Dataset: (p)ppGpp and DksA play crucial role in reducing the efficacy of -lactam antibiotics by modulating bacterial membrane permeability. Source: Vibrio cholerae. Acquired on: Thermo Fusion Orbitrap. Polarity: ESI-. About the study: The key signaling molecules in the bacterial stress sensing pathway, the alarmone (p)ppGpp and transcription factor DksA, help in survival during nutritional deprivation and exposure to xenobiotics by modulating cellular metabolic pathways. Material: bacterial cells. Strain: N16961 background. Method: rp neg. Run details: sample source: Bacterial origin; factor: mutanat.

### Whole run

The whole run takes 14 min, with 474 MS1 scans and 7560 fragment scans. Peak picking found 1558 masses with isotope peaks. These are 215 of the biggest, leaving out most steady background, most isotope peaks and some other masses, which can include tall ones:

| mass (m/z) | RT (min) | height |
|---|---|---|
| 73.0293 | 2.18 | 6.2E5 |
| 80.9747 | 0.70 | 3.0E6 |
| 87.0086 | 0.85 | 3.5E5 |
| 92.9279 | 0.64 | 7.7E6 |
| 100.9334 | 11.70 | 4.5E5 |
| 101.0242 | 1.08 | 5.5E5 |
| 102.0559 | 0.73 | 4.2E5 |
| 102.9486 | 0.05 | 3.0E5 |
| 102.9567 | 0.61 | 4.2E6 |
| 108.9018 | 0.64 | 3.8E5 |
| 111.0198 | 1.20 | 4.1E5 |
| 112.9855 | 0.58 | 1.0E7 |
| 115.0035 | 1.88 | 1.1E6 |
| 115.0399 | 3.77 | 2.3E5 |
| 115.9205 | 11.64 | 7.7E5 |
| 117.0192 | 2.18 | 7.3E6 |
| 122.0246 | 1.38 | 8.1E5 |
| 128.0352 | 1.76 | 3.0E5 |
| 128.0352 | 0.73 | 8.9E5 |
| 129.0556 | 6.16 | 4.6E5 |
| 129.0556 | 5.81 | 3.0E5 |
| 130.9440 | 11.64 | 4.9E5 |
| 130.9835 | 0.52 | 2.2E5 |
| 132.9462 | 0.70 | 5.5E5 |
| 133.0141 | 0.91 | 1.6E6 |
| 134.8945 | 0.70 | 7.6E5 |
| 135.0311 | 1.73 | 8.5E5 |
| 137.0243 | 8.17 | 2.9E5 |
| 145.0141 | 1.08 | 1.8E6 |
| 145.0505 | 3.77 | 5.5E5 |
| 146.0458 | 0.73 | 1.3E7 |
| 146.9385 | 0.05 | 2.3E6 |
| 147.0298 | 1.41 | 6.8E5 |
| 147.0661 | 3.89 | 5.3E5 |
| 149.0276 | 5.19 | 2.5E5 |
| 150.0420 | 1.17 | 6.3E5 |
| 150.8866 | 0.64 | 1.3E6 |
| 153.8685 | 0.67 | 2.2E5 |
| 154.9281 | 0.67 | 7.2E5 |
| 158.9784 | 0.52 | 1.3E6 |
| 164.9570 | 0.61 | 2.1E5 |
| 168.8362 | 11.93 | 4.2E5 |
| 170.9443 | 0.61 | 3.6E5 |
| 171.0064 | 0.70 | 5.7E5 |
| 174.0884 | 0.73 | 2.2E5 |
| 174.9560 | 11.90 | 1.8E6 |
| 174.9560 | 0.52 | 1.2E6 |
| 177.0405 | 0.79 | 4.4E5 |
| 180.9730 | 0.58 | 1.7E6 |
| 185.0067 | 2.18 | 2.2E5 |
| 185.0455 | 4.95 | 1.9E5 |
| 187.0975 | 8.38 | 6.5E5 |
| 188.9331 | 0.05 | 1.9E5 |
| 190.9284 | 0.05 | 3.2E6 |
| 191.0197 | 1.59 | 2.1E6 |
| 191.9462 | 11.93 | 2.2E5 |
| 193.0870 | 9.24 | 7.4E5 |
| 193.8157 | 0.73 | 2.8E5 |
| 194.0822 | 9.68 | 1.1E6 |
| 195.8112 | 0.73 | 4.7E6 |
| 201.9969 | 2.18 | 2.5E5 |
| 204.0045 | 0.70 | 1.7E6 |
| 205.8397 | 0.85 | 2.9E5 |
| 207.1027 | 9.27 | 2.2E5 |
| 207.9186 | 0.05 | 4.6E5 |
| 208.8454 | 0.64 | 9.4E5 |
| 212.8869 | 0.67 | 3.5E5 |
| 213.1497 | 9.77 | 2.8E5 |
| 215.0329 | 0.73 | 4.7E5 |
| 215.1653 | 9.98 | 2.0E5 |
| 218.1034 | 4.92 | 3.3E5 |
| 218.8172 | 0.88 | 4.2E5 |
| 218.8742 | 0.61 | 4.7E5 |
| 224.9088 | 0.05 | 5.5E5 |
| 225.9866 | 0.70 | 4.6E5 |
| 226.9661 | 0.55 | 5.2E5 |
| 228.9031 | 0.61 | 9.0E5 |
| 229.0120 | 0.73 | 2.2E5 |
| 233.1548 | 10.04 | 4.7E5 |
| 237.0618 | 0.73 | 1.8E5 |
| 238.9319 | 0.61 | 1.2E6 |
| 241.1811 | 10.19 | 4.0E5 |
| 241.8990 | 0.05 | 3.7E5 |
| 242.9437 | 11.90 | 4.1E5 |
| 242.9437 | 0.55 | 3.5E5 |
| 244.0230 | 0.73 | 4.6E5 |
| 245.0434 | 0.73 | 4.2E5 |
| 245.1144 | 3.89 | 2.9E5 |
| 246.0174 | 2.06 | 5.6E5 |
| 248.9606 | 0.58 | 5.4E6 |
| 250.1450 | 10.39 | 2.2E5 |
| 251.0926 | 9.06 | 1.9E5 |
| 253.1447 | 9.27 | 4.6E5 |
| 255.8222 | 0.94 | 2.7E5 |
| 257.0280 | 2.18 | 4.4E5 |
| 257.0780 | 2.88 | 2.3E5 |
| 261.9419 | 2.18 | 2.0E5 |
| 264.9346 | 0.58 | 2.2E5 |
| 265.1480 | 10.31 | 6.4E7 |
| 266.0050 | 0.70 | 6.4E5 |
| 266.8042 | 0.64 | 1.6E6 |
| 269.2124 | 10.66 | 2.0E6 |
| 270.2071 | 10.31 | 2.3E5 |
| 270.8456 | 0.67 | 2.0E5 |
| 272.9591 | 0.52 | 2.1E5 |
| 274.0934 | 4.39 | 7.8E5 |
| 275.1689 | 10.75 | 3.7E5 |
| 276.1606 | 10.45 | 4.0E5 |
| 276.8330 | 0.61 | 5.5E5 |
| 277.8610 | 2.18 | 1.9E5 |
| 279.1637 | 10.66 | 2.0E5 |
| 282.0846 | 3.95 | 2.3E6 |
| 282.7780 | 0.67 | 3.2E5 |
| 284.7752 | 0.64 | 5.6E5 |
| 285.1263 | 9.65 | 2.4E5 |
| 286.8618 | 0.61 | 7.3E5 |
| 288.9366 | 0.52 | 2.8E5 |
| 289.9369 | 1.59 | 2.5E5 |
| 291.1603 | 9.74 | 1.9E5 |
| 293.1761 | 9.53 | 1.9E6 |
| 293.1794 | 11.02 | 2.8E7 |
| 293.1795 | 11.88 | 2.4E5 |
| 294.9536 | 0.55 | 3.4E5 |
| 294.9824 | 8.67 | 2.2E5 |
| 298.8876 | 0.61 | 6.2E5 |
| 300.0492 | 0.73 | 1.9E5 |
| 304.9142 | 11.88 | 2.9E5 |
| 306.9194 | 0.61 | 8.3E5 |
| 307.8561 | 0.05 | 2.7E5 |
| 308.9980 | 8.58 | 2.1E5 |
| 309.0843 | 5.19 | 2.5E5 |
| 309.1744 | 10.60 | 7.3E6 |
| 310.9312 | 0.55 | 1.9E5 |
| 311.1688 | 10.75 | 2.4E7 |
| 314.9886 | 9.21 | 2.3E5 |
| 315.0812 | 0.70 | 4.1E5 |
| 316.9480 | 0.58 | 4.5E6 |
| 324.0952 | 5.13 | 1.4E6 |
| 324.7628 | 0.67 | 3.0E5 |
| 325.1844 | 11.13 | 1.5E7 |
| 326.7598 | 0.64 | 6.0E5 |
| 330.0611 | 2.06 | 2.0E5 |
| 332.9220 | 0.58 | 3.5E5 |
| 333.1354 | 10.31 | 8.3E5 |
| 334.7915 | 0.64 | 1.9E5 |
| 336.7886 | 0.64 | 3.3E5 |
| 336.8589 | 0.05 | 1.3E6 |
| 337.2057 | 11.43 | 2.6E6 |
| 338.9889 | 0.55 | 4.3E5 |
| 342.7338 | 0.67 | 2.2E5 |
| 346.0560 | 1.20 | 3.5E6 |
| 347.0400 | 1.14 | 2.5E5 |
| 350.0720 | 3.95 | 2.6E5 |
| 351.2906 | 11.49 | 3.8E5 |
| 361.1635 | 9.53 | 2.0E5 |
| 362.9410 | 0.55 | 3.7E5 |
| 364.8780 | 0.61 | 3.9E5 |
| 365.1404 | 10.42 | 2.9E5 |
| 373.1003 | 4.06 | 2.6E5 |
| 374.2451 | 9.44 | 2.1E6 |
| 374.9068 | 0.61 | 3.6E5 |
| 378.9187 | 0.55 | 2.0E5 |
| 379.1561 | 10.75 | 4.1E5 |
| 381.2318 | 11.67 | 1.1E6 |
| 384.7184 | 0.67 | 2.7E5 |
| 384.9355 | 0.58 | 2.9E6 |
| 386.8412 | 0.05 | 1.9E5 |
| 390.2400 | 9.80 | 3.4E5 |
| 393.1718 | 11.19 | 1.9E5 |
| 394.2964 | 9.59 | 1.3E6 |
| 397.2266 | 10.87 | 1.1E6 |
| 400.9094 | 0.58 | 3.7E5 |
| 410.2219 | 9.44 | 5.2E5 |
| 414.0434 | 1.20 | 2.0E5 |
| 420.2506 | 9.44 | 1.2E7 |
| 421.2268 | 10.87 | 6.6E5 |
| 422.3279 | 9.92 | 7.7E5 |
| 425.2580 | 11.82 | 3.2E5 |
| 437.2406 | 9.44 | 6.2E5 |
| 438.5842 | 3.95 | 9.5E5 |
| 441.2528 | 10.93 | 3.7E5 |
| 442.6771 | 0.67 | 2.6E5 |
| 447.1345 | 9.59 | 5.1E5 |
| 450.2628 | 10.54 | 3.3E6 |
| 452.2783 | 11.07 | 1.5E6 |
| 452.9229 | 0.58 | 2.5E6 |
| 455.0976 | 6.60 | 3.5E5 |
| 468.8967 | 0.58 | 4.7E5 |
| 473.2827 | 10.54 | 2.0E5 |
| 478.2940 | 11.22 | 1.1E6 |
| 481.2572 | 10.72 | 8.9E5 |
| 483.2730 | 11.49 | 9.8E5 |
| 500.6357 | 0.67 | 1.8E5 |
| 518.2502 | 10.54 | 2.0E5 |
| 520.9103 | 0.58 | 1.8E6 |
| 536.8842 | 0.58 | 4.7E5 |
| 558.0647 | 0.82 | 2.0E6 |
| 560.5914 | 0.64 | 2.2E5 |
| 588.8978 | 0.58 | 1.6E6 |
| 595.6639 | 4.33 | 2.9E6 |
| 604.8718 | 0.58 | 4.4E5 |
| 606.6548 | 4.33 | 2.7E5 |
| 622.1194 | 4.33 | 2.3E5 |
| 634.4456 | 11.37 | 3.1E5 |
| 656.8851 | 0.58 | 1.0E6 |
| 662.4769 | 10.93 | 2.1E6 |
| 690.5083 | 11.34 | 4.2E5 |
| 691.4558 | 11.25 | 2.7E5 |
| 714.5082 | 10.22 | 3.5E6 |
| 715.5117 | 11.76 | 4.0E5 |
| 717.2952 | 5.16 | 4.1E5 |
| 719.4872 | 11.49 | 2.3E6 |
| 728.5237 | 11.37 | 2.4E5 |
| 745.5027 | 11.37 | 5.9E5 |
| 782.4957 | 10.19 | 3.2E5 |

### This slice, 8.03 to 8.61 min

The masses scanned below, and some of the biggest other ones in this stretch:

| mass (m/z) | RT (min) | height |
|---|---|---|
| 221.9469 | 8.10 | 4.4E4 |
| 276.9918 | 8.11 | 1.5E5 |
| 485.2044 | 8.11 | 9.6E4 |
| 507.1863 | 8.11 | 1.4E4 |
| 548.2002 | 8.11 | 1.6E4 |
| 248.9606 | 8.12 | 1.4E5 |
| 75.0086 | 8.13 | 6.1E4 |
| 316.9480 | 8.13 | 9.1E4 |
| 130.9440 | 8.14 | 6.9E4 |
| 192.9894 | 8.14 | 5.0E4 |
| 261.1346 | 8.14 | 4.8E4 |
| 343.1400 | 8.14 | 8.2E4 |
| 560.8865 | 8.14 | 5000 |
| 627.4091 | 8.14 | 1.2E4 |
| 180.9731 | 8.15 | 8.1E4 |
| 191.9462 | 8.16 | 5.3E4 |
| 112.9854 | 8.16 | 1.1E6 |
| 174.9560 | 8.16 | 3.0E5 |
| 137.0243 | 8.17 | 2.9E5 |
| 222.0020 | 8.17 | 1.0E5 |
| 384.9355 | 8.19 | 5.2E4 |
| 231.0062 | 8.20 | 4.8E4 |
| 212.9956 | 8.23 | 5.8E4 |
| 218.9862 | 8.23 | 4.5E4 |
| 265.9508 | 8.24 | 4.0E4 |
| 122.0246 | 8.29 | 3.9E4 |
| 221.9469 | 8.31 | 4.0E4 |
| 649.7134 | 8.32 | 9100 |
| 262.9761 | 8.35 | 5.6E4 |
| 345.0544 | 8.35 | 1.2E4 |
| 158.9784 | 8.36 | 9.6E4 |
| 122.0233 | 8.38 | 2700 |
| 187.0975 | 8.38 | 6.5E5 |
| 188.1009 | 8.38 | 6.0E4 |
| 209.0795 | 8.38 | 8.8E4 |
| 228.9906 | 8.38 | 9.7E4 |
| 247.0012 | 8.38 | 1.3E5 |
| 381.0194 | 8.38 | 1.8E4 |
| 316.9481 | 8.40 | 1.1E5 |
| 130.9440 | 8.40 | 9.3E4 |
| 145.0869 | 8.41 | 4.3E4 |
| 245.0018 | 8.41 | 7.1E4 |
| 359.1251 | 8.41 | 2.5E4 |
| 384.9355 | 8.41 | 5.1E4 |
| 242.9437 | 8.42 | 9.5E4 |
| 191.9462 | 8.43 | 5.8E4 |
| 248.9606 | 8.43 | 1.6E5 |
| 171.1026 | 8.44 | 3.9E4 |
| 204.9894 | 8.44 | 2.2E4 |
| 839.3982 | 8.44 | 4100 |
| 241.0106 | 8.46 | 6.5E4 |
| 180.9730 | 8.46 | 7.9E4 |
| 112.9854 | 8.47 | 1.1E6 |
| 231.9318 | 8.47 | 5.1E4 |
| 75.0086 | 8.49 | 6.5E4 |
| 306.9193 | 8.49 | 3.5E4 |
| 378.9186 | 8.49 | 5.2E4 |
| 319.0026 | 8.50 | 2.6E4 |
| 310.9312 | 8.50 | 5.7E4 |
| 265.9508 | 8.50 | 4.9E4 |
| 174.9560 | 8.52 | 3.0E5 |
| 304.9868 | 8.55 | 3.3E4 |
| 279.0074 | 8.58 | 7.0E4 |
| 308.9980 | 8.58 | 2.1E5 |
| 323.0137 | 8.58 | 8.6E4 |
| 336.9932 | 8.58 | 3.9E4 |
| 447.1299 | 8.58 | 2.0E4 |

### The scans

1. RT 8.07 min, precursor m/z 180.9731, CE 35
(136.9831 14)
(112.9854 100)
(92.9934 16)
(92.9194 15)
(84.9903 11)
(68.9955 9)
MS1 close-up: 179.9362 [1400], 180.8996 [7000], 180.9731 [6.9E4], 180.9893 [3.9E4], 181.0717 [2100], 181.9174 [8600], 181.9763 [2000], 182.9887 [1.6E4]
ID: Reads as inorganic or metal-containing ion. Confidence 0.80.

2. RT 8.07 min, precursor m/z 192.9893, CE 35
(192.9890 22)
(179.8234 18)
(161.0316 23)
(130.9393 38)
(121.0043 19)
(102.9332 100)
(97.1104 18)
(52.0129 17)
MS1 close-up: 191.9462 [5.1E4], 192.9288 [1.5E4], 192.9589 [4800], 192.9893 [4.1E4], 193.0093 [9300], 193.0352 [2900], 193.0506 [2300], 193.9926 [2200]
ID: Reads as inorganic or metal-containing ion. Confidence 0.80.

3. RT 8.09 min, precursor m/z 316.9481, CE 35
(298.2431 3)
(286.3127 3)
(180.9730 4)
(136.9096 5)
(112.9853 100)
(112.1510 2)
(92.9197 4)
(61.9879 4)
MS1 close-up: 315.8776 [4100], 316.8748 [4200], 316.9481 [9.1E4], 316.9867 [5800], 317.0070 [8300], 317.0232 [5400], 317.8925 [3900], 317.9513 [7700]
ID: Reads as inorganic or metal-containing ion. Confidence 0.80.

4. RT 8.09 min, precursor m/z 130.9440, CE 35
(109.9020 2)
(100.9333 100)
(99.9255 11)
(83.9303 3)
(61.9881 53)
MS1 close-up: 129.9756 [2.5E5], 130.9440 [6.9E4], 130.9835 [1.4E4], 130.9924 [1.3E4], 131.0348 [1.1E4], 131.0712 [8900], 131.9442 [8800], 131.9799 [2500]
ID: Reads as inorganic or metal-containing ion. Confidence 0.80.

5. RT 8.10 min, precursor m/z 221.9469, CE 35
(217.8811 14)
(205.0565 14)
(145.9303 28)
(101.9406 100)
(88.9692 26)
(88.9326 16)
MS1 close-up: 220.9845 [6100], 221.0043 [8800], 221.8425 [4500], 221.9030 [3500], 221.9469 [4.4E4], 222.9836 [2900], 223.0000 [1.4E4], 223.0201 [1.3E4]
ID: Reads as inorganic or metal-containing ion. Confidence 0.80.

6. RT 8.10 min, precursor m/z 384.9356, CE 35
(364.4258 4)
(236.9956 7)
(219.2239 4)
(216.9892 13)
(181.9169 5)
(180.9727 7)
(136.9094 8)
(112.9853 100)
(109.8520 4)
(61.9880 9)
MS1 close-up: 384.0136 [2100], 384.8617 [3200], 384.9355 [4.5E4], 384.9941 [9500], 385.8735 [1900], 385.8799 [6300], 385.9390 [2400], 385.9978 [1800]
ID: Reads as salt cluster ion (C6O6F9Na2-). Confidence 0.94.

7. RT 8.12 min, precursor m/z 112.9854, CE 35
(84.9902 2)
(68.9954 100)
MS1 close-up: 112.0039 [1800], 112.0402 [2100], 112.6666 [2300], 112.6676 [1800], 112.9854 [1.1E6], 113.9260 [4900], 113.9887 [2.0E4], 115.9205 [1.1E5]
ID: Tentatively Trifluoroacetic acid, O=C(O)C(F)(F)F (C2HF3O2, [M-H]-). Confidence 0.51.
Structure candidates for C2HF3O2 [M-H]-, most likely first: Trifluoroacetic acid, O=C(O)C(F)(F)F 51%; not listed 49%
Peaks: 68.9954: CF3- (loss of CO2)

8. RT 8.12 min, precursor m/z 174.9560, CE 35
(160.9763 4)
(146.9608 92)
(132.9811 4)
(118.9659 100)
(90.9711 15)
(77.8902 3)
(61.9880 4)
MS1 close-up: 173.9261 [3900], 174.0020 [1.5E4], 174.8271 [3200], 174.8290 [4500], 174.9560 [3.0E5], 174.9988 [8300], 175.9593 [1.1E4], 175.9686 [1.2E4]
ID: Reads as calcium adduct ion (CaC3H3O6-). Confidence 0.89.

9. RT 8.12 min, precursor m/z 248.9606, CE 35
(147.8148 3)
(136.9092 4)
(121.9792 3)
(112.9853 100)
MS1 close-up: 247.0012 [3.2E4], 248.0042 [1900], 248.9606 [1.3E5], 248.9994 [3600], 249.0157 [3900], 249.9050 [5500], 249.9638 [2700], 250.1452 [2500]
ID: Reads as inorganic or metal-containing ion. Confidence 0.65.

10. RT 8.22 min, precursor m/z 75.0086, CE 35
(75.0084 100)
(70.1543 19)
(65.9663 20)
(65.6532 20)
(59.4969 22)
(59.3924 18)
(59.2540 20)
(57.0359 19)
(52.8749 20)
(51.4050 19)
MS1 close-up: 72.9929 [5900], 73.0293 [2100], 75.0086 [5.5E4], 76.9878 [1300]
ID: Ion formula probably C2H3O3-. A better scan would help confirm this. Much of the strong signal is not assigned to this ion.

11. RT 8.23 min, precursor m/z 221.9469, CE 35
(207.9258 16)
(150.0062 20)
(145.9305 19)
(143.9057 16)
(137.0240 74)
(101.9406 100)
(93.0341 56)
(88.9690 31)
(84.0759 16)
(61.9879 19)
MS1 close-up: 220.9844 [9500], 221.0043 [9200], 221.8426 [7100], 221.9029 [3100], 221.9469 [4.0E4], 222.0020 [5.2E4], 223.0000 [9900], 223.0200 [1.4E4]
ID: Reads as metal adduct ion. Confidence 0.56. The spectrum may be mixed.

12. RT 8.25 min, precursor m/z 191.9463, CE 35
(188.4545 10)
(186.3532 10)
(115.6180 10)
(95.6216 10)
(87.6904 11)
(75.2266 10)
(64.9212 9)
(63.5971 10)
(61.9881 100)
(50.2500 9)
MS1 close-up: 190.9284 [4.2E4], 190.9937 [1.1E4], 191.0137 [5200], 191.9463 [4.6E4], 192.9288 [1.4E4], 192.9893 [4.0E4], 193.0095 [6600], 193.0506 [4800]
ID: Reads as inorganic or metal-containing ion. A better scan would help confirm this. Confidence 0.78.

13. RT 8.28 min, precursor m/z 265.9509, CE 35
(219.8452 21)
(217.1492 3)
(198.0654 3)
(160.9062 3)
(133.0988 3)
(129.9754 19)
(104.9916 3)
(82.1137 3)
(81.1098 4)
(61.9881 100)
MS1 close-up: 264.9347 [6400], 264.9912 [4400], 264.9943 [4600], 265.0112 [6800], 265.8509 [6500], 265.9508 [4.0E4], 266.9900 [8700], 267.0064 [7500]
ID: Reads as salt cluster ion (C3H3NO9Na3-). Confidence 0.97.

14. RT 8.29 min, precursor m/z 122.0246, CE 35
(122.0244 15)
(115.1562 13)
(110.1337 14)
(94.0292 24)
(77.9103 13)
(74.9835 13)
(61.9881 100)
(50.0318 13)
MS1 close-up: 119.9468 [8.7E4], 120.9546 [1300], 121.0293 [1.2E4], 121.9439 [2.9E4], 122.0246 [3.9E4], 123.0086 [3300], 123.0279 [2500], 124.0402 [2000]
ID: Ion formula probably C6H4NO2-. A better scan would help confirm this. Much of the strong signal is not assigned to this ion.

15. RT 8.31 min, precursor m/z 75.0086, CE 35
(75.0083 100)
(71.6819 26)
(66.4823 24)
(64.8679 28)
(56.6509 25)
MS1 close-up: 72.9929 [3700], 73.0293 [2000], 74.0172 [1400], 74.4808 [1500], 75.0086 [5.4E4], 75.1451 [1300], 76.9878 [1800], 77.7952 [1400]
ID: Ion formula probably C2H3O3-. A better scan would help confirm this. Much of the strong signal is not assigned to this ion.

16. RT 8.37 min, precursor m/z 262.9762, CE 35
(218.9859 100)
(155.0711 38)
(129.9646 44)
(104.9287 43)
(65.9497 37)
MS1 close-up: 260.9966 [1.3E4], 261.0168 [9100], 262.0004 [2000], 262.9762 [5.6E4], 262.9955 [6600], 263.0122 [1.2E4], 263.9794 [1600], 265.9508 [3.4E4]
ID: Reads as inorganic or metal-containing ion. Confidence 0.65.

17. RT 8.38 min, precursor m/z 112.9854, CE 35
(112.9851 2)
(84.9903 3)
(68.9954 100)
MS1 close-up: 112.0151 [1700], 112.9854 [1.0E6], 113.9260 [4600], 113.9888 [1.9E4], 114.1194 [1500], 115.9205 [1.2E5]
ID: [M-H]- of C2HF3O2, probably Trifluoroacetic acid, O=C(O)C(F)(F)F. Confidence 0.81. Class: Carboxylic acids and derivatives.
Structure candidates for C2HF3O2 [M-H]-, most likely first: Trifluoroacetic acid, O=C(O)C(F)(F)F 81%; not listed 19%
Peaks: 68.9954: CF3- (loss of CO2); 112.9851: C2F3O2- (precursor)

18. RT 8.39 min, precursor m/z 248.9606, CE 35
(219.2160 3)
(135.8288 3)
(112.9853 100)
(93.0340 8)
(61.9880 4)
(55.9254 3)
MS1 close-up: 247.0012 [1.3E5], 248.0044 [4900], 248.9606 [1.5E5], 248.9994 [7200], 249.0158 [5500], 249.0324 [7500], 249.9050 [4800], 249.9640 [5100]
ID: Reads as inorganic or metal-containing ion. Confidence 0.65.

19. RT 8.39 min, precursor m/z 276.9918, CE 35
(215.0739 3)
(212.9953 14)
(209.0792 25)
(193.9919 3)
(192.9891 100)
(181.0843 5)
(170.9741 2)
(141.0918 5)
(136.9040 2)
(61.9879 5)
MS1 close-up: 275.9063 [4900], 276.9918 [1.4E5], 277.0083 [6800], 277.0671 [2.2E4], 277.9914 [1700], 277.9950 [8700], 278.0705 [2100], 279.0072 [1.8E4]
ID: C6H4F6NaO4-; most likely C5H4F6O2 as [M-H+HCOONa]-. No structure assigned. Another ion of the same compound would help confirm this. Confidence 0.89.
Peaks: 192.9891: C5H2F4NaO2- (loss of CH2F2O2); 212.9953: C5H3F5NaO2- (loss of CHFO2)

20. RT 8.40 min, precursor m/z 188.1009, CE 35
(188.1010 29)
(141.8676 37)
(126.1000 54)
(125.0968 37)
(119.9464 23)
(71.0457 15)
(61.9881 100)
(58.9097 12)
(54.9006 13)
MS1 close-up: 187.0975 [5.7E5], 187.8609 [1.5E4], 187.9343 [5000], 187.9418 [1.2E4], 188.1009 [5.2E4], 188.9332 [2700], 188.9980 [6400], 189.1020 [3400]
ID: Ion formula probably C9H15O4-. What was isolated is the M+1 isotope of that ion.

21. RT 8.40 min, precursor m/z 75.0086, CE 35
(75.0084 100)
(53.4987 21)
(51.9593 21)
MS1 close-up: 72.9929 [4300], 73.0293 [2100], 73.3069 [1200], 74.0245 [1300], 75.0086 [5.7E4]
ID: Ion formula probably C2H3O3-. A better scan would help confirm this.

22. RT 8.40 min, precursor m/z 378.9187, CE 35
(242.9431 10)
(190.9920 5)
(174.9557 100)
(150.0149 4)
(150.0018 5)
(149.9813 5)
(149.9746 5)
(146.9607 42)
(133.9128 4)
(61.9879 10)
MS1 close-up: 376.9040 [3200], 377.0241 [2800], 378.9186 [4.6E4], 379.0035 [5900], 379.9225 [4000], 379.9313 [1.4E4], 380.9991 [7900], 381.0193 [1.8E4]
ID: Reads as inorganic or metal-containing ion. Confidence 0.80.

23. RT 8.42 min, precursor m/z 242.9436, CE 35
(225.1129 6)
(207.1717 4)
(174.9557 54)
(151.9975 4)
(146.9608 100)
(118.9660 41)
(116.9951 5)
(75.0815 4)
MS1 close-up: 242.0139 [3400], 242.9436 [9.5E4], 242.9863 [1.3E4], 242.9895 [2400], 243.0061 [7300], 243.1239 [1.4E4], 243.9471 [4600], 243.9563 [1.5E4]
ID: Reads as inorganic or metal-containing ion. A better scan would help confirm this. Confidence 0.78.

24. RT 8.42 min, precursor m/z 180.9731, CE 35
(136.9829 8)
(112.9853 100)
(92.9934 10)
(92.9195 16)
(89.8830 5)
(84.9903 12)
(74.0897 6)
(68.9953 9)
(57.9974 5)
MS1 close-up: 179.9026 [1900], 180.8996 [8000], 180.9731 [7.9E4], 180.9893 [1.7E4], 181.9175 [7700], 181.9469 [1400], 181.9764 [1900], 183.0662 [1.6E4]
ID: [M-H+HCOONa]- of C2HF3O2, probably Trifluoroacetic acid, O=C(O)C(F)(F)F. Confidence 0.75. Class: Carboxylic acids and derivatives. Another ion of the same compound would help confirm this.
Peaks: 68.9953: CF3-; 84.9903: CF3O- (loss of C2HNaO3); 112.9853: C2F3O2- (loss of CHNaO2); 136.9829: C2HF3NaO2- (loss of CO2)

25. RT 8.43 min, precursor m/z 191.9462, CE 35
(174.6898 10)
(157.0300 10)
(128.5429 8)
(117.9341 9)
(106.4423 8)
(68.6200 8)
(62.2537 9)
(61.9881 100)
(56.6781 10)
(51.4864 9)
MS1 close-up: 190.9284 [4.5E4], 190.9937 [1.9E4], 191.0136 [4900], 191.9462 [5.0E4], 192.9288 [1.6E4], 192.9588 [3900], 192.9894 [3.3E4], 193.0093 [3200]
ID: Reads as inorganic or metal-containing ion. A better scan would help confirm this. Confidence 0.78.

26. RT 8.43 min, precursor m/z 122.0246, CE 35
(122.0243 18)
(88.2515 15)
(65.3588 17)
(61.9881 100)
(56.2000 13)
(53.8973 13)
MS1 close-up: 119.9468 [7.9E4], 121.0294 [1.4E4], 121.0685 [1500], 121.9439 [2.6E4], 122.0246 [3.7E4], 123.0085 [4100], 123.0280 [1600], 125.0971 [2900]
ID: Ion formula probably C6H4NO2-. A better scan would help confirm this. Much of the strong signal is not assigned to this ion.

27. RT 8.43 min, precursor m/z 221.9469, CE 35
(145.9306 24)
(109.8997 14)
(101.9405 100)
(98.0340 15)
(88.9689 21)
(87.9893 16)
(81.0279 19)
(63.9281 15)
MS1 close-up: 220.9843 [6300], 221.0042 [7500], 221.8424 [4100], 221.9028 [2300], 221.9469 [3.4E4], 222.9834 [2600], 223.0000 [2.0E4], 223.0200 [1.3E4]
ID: Reads as metal adduct ion. Confidence 0.60.

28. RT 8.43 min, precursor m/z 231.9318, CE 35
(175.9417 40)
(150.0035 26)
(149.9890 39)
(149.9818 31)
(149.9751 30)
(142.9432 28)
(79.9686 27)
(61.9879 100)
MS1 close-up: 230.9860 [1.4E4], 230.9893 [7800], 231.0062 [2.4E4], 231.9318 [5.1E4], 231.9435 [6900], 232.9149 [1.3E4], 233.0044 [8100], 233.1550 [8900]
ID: Reads as inorganic or metal-containing ion. A better scan would help confirm this. Confidence 0.78.

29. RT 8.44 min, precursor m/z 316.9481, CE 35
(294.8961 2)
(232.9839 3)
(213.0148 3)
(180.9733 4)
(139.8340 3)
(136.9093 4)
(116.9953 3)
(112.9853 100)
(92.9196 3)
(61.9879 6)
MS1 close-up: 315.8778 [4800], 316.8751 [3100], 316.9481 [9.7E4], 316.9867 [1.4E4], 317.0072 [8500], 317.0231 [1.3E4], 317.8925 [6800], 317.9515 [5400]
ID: Reads as inorganic or metal-containing ion. Confidence 0.80.

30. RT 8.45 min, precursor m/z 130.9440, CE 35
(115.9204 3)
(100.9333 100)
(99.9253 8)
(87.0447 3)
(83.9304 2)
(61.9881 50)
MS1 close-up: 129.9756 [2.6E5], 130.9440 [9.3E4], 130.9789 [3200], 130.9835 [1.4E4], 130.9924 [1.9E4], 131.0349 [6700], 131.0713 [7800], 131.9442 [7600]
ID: Reads as inorganic or metal-containing ion. Confidence 0.80.

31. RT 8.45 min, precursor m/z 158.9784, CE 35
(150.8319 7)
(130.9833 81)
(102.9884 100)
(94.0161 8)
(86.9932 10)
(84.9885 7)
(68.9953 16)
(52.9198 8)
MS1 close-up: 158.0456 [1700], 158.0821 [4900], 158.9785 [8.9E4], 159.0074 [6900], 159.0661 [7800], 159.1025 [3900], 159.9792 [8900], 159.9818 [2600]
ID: Reads as magnesium adduct ion (MgC3H3O6-). A better scan would help confirm this. Confidence 0.84.

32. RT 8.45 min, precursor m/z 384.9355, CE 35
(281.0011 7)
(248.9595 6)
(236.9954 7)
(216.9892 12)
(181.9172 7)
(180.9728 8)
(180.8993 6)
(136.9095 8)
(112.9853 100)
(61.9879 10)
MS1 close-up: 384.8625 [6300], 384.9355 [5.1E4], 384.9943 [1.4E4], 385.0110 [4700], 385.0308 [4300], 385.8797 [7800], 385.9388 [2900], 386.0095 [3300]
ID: Reads as salt cluster ion (C6O6F9Na2-). Confidence 0.94.

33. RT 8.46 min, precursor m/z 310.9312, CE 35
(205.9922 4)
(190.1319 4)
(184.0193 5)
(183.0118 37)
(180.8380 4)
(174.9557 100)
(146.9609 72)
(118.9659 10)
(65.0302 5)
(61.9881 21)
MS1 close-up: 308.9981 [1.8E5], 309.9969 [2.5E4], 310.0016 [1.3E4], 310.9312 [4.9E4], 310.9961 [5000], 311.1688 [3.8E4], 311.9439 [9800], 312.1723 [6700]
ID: Reads as inorganic or metal-containing ion. Confidence 0.80.

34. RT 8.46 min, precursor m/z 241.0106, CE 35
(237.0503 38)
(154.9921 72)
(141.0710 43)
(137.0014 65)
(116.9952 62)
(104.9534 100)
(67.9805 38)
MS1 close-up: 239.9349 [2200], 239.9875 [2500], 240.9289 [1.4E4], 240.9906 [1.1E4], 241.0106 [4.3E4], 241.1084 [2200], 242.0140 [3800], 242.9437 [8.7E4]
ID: Ion formula probably C6H4F7O2-. A better scan would help confirm this. Much of the strong signal is not assigned to this ion.

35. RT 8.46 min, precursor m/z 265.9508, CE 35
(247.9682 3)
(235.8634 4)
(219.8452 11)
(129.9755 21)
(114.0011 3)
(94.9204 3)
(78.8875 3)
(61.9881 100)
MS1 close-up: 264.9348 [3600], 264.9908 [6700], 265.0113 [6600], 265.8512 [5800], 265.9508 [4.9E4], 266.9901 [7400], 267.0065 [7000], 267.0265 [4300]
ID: Reads as salt cluster ion (C3H3NO9Na3-). Confidence 0.97.

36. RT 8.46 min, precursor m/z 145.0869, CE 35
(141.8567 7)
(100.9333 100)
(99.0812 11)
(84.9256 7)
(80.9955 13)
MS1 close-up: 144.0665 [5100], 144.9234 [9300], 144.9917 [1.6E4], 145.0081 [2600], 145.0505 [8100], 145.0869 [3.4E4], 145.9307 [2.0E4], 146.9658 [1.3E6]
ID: Ion formula probably C7H13O3-. Much of the strong signal is not assigned to this ion. The spectrum may be mixed.

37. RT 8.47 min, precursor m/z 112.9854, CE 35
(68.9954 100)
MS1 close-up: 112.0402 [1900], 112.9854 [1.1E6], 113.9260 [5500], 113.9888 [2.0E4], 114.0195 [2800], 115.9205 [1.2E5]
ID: [M-H]- of C2HF3O2, probably Trifluoroacetic acid, O=C(O)C(F)(F)F. Confidence 0.81. Class: Carboxylic acids and derivatives.
Structure candidates for C2HF3O2 [M-H]-, most likely first: Trifluoroacetic acid, O=C(O)C(F)(F)F 81%; not listed 19%
Peaks: 68.9954: CF3- (loss of CO2)

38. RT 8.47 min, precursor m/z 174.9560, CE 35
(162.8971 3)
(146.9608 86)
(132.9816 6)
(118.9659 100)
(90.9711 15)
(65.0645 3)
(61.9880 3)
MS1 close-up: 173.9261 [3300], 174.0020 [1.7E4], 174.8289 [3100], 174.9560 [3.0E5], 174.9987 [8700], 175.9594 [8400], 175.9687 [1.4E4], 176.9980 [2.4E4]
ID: Reads as calcium adduct ion (CaC3H3O6-). Confidence 0.89.

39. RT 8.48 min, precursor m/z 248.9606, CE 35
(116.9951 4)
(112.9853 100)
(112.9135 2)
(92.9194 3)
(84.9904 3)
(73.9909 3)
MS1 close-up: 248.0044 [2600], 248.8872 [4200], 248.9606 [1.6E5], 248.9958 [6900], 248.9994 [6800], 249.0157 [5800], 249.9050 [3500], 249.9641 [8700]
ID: Reads as inorganic or metal-containing ion. Confidence 0.65.

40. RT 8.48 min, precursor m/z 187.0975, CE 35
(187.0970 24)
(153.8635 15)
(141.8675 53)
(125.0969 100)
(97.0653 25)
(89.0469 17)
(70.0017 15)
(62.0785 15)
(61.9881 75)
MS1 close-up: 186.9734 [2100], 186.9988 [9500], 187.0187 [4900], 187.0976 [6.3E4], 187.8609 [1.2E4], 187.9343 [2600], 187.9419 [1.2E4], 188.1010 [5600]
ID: Ion formula C9H15O4-; adduct and structure open. Much of the strong signal is not assigned to this ion.

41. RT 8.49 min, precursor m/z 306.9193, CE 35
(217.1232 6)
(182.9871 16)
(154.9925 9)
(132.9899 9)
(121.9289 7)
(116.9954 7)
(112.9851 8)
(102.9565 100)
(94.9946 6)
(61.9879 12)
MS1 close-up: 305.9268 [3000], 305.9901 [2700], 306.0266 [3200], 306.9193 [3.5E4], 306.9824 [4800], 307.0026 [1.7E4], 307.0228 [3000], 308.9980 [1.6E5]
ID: Reads as salt cluster ion (C4O4ClF6Na2-). Confidence 0.94.

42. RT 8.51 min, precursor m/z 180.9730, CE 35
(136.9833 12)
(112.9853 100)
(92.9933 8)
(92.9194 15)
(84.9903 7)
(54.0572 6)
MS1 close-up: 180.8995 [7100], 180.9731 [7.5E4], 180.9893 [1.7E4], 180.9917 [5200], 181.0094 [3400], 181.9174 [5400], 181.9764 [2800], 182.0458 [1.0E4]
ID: [M-H+HCOONa]- of C2HF3O2, probably Trifluoroacetic acid, O=C(O)C(F)(F)F. Another ion of the same compound would help confirm this. Confidence 0.73.
Peaks: 84.9903: CF3O- (loss of C2HNaO3); 112.9853: C2F3O2- (loss of CHNaO2); 136.9833: C2HF3NaO2- (loss of CO2)

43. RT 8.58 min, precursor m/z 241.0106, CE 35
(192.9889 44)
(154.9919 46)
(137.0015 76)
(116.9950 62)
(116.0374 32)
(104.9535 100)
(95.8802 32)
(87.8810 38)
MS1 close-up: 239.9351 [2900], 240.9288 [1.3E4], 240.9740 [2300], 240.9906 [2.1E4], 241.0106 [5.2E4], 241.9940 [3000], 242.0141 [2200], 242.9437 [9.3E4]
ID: Ion formula probably C6H4F7O2-. A better scan would help confirm this. Confidence 0.86.
Peaks: 116.9950: C5F3-; 137.0015: C5HF4-; 154.9919: C5F5-; 192.9889: C5F7- (loss of CH4O2)

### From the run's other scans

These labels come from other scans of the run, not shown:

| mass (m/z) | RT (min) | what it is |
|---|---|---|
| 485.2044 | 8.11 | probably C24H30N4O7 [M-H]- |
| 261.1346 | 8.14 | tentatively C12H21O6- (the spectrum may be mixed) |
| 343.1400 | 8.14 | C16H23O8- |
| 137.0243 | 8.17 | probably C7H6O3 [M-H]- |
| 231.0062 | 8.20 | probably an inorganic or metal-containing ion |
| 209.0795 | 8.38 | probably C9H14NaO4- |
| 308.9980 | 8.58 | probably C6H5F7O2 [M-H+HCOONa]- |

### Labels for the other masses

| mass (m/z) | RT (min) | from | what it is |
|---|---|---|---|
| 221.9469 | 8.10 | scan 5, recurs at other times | probably an inorganic or metal-containing ion (perhaps background, or a peak's tail) |
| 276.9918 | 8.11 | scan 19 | probably C5H4F6O2 [M-H+HCOONa]- |
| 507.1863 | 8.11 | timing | probably [M+Na-2H]- of the molecule that gives 485.2044 (C24H30N4O7) |
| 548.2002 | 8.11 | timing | probably [M+NO3]- of the molecule that gives 485.2044 (C24H30N4O7) |
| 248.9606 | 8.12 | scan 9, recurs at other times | probably an inorganic or metal-containing ion (perhaps background, or a peak's tail) |
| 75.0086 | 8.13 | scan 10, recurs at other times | tentatively C2H3O3- (the spectrum may be mixed) (perhaps background, or a peak's tail) |
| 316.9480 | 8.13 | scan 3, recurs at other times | probably an inorganic or metal-containing ion (perhaps background, or a peak's tail) |
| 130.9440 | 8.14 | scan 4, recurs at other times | probably an inorganic or metal-containing ion (perhaps background, or a peak's tail) |
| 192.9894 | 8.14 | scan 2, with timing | probably an in-source fragment of the molecule that gives 276.9918 (C5H4F6O2) |
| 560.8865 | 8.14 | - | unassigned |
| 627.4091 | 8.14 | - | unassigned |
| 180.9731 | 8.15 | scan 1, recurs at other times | probably an inorganic or metal-containing ion (perhaps background, or a peak's tail) |
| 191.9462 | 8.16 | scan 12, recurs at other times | probably an inorganic or metal-containing ion (perhaps background, or a peak's tail) |
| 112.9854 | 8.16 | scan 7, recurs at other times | tentatively Trifluoroacetic acid, C2HF3O2 [M-H]-, usually a lab contaminant (perhaps background, or a peak's tail) |
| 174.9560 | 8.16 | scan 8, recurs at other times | probably a calcium adduct ion (perhaps background, or a peak's tail) |
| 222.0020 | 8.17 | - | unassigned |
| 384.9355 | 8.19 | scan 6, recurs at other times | probably a salt cluster ion (perhaps background, or a peak's tail) |
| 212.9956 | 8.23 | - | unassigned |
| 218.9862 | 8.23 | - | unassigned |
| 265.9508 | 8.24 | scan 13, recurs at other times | probably a salt cluster ion (perhaps background, or a peak's tail) |
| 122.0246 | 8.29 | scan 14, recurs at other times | tentatively C6H4NO2- (the spectrum may be mixed) (perhaps background, or a peak's tail) |
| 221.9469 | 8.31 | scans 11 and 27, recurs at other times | probably a metal adduct ion (perhaps background, or a peak's tail) |
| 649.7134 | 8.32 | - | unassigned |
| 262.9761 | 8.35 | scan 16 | probably an inorganic or metal-containing ion |
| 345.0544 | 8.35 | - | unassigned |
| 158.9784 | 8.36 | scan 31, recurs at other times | probably a magnesium adduct ion (perhaps background, or a peak's tail) |
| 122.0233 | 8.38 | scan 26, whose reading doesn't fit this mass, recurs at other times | unassigned (perhaps background, or a peak's tail) |
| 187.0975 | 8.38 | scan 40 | probably C9H15O4- (the spectrum may be mixed) |
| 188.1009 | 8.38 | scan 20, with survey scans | probably an isotope peak of 187.0975 |
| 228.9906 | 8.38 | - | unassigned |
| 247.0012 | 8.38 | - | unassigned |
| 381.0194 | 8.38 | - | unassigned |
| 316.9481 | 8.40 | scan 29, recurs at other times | probably an inorganic or metal-containing ion (perhaps background, or a peak's tail) |
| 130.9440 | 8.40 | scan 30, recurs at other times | probably an inorganic or metal-containing ion (perhaps background, or a peak's tail) |
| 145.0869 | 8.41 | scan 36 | tentatively C7H13O3- (the spectrum may be mixed) |
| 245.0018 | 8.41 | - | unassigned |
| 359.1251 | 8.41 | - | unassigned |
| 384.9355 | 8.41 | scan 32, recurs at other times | probably a salt cluster ion (perhaps background, or a peak's tail) |
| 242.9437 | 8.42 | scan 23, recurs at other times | probably an inorganic or metal-containing ion (perhaps background, or a peak's tail) |
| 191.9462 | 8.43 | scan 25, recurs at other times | probably an inorganic or metal-containing ion (perhaps background, or a peak's tail) |
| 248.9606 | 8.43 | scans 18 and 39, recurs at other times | probably an inorganic or metal-containing ion (perhaps background, or a peak's tail) |
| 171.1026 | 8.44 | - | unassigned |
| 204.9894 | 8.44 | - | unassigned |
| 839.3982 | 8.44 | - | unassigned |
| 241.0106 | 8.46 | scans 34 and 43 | tentatively C6H4F7O2- (the spectrum may be mixed) |
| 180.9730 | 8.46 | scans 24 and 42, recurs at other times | likely Trifluoroacetic acid, C2HF3O2 [M-H+HCOONa]-, usually a lab contaminant (perhaps background, or a peak's tail) |
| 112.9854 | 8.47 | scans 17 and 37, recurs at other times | likely Trifluoroacetic acid, C2HF3O2 [M-H]-, usually a lab contaminant (perhaps background, or a peak's tail) |
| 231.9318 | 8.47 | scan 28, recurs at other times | probably an inorganic or metal-containing ion (perhaps background, or a peak's tail) |
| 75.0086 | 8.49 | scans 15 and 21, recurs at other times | tentatively C2H3O3- (the spectrum may be mixed) (perhaps background, or a peak's tail) |
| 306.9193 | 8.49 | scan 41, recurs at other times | probably a salt cluster ion (perhaps background, or a peak's tail) |
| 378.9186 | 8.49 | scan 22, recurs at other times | probably an inorganic or metal-containing ion (perhaps background, or a peak's tail) |
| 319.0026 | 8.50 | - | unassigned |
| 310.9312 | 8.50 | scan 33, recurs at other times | probably an inorganic or metal-containing ion (perhaps background, or a peak's tail) |
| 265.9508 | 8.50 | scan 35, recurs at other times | probably a salt cluster ion (perhaps background, or a peak's tail) |
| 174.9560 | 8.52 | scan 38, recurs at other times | probably a calcium adduct ion (perhaps background, or a peak's tail) |
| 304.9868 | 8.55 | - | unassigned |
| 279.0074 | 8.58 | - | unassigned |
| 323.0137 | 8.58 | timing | probably [M-H+CH3COONa]- of the molecule that gives 308.9980 (C6H5F7O2) |
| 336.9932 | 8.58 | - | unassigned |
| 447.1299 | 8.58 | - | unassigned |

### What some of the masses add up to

- At 8.11 min, 2 masses probably come from one molecule, C5H4F6O2: 276.9918 [M-H+HCOONa]- and 192.9894 fragment.
- At 8.11 min, 3 masses probably come from one molecule, C24H30N4O7: 485.2044 [M-H]-, 548.2002 [M+NO3]- and 507.1863 [M+Na-2H]-.
- At 8.58 min, 2 masses probably come from one molecule, C6H5F7O2: 308.9980 [M-H+HCOONa]- and 323.0137 [M-H+CH3COONa]-.